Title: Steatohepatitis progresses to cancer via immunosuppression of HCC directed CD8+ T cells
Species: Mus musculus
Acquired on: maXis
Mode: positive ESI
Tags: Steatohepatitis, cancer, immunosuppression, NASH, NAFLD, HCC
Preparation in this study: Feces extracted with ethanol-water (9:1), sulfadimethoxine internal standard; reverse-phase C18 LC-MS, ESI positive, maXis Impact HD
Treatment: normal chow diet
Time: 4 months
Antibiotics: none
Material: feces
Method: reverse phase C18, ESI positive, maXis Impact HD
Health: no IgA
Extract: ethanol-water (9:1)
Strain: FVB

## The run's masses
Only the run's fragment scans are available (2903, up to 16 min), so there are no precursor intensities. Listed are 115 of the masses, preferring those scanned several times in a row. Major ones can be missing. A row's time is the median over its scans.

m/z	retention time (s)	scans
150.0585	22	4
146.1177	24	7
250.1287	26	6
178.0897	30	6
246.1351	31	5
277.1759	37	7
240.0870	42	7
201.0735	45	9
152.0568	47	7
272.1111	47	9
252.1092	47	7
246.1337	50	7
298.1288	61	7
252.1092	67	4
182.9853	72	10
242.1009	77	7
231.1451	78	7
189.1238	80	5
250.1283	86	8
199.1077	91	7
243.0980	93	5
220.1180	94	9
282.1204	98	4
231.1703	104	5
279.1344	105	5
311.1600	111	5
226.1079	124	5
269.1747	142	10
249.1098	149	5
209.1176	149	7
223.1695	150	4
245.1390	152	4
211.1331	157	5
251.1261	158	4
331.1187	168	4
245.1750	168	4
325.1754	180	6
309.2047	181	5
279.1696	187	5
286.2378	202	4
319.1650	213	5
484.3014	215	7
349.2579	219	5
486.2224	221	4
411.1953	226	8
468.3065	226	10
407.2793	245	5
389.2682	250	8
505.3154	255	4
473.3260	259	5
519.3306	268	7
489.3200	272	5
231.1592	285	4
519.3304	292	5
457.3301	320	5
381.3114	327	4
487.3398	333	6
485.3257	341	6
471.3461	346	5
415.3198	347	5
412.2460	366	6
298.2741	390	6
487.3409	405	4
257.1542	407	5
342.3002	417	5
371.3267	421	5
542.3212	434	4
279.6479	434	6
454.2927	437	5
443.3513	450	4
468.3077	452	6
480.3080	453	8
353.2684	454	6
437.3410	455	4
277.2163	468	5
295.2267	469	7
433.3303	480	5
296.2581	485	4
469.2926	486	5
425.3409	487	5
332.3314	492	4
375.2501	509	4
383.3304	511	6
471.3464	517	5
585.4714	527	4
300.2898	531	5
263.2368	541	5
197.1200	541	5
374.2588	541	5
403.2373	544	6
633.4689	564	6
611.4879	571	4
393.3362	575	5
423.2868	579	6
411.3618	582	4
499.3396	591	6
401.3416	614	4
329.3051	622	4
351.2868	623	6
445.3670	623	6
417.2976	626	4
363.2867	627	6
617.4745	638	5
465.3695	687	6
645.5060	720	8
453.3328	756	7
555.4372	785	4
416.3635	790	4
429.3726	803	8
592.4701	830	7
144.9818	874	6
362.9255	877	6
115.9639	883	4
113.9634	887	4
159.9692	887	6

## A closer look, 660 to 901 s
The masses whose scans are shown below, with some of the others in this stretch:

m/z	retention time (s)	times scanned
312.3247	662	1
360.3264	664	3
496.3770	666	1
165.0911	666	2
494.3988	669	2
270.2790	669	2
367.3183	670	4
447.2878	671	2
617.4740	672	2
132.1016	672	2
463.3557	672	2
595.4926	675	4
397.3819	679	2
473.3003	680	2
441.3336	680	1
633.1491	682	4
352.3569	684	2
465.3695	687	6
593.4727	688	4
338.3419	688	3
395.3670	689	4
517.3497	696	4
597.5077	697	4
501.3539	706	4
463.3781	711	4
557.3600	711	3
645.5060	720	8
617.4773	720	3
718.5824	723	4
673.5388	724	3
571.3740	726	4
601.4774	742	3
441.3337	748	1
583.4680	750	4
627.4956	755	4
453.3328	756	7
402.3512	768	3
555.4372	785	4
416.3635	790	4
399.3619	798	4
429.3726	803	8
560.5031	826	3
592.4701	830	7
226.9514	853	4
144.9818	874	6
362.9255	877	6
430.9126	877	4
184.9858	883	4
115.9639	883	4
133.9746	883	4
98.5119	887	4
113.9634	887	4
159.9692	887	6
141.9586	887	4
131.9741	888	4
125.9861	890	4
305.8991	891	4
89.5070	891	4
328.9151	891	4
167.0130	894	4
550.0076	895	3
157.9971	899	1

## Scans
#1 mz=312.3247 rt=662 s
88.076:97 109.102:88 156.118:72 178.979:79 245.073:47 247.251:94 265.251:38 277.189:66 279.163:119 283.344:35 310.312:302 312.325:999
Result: Tentative composition C20H42NO+. A better scan would help confirm this.

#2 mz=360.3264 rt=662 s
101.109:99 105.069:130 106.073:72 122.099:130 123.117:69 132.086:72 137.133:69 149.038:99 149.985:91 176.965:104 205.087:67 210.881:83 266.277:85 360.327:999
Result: Ion formula C24H42NO+; adduct and structure open. A better scan would help confirm this.

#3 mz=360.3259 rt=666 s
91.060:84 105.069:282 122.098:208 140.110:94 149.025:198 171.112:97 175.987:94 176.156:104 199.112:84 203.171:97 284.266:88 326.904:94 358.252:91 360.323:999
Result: Low-mass fragments fit 105.069 C8H9+.

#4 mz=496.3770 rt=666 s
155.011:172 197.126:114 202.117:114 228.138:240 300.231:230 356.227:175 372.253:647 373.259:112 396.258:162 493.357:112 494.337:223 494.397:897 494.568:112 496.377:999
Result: Tentative composition C32H50NO3+. A better scan would help confirm this.

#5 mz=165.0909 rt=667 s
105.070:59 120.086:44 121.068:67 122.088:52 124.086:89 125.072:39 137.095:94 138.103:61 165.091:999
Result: Tentative composition C10H13O2+.

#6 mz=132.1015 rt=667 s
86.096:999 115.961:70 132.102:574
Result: Tentative composition C6H14NO2+. A better scan would help confirm this. Estimated probability 0.71.
Chance of each structure for C6H13NO2 [M+H]+: Isoleucine, CCC(C)C(N)C(=O)O 0.19; Leucine, CC(C)CC(N)C(=O)O 0.03; none of these 0.78
Peaks: 86.096 = C5H12N+ (loss of CH2O2); 132.102 = C6H14NO2+ precursor

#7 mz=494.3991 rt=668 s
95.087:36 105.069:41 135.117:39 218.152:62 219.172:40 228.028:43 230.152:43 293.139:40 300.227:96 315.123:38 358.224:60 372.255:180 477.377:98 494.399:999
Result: Low-mass fragments fit 135.117 C10H15+.

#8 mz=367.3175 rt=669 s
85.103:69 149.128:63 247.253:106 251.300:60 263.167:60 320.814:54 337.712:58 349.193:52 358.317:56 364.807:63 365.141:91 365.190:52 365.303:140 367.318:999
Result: Tentative composition C21H44NaO3+. A better scan would help confirm this.

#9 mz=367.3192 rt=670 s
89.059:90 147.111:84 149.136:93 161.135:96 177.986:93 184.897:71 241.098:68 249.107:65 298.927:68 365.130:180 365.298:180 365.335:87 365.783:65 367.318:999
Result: Tentative composition C21H44NaO3+. A better scan would help confirm this.

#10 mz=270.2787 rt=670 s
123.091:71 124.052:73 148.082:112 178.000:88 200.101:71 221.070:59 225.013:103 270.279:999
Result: Ion formula C17H36NO+; adduct and structure open. A better scan would help confirm this.

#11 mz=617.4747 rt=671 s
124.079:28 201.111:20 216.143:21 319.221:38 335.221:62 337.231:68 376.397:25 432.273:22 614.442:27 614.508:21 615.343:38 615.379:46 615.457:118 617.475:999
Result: Tentative composition C36H66NaO6+.

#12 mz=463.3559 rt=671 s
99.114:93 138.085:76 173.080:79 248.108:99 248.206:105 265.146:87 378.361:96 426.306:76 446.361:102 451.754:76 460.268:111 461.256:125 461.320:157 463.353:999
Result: Not annotated.

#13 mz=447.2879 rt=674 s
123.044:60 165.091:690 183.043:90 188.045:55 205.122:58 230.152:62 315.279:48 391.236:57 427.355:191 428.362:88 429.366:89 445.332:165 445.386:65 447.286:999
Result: Tentative composition C28H40NaO3+. Another ion of the same compound would help confirm this. Estimated probability 0.70.
Peaks: 123.044 = C7H7O2+; 165.091 = C10H13O2+; 205.122 = C13H17O2+; 447.286 = C28H40NaO3+ precursor

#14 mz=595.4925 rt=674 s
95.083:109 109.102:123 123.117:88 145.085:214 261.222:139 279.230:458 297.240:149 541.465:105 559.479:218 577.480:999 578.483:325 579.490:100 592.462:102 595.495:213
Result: Ion formula C36H67O6+; adduct and structure open. A better scan would help confirm this.

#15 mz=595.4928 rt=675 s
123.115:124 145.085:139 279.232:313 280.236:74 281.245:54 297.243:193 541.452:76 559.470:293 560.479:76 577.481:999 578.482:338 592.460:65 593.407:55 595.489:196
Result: Ion formula C36H67O6+; adduct and structure open. A better scan would help confirm this. Estimated probability 0.91.
Peaks: 279.232 = C18H31O2+; 297.243 = C18H33O3+; 577.481 = C36H65O5+ (loss of H2O); 595.489 = C36H67O6+ precursor

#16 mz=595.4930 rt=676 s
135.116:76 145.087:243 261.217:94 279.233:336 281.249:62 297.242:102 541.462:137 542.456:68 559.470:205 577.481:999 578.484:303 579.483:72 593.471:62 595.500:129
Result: Tentative composition C36H67O6+. A better scan would help confirm this. Estimated probability 0.86.
Peaks: 135.116 = C10H15+; 297.242 = C18H33O3+; 541.462 = C36H61O3+ (loss of 3 H2O); 559.470 = C36H63O4+ (loss of 2 H2O); 577.481 = C36H65O5+ (loss of H2O)

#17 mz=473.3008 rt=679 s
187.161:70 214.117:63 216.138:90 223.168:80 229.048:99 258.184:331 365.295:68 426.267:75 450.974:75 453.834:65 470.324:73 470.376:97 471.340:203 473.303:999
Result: Tentative composition C27H41N2O5+.

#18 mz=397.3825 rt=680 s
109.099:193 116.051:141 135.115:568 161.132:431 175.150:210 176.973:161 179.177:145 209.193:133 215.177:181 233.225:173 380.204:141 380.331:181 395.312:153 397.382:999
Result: Tentative composition C29H49+. Some main peaks are unassigned, so the spectrum may be mixed.

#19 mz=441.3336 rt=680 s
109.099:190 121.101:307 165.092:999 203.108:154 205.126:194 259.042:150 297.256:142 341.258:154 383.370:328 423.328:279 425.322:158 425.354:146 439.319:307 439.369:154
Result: Low-mass fragments fit 121.101 C9H13+.

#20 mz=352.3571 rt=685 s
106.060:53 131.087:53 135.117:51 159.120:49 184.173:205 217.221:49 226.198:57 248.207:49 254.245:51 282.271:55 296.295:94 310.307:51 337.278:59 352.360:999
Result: Losses from the precursor: C4H8 to 296.295. Low-mass fragments fit 135.117 C10H15+.

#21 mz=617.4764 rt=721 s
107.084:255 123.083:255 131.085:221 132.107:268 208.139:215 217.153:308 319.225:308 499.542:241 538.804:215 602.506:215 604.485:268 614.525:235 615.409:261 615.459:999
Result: Low-mass fragments fit 131.085 C10H11+.

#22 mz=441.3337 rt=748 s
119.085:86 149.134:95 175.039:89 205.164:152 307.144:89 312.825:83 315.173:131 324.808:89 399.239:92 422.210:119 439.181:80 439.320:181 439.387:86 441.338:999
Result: Low-mass fragments fit 119.085 C9H11+.

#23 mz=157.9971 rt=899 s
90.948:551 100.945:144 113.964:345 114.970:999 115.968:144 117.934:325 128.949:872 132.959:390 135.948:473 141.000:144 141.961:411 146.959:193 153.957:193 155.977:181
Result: Reads as inorganic or metal-containing ion. Estimated probability 0.65.

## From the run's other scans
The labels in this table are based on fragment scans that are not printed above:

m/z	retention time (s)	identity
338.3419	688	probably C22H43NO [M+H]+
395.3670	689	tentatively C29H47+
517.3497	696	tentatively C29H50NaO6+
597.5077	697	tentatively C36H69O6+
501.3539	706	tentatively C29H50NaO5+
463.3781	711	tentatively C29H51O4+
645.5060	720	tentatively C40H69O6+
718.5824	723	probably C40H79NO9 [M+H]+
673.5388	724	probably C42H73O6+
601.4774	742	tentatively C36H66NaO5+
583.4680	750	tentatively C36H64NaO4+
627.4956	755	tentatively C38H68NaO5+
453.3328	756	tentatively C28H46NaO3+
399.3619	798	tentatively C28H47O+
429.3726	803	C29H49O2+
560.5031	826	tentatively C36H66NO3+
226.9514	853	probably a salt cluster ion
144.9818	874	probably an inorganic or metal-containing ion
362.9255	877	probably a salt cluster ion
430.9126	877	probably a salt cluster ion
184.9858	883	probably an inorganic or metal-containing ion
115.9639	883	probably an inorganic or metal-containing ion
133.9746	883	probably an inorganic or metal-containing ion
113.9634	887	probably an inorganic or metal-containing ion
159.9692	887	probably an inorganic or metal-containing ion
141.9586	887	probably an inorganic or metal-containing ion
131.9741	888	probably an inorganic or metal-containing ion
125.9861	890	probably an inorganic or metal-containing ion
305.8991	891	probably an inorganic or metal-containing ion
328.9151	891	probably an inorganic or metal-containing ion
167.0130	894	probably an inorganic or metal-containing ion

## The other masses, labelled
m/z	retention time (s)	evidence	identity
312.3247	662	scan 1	tentatively C20H42NO+
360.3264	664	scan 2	probably C24H42NO+
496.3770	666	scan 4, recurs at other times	tentatively C32H50NO3+ (perhaps background, or a peak's tail)
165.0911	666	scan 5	tentatively C10H13O2+
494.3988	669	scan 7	no label
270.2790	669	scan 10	probably C17H36NO+
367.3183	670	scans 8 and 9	tentatively C21H44NaO3+
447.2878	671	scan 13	tentatively C28H40NaO3+
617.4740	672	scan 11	tentatively C36H66NaO6+
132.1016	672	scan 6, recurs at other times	tentatively C6H14NO2+ (perhaps background, or a peak's tail)
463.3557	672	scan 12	no label
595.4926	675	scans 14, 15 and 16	probably C36H67O6+
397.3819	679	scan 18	tentatively C29H49+ (the spectrum may be mixed)
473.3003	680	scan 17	tentatively C27H41N2O5+
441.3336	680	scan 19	no label
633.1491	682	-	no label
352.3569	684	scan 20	no label
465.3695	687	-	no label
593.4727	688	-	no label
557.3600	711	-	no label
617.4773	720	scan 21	no label
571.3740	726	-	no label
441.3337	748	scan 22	no label
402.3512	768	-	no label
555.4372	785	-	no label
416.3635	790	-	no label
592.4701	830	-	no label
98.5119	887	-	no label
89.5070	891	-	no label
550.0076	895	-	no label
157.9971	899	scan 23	probably an inorganic or metal-containing ion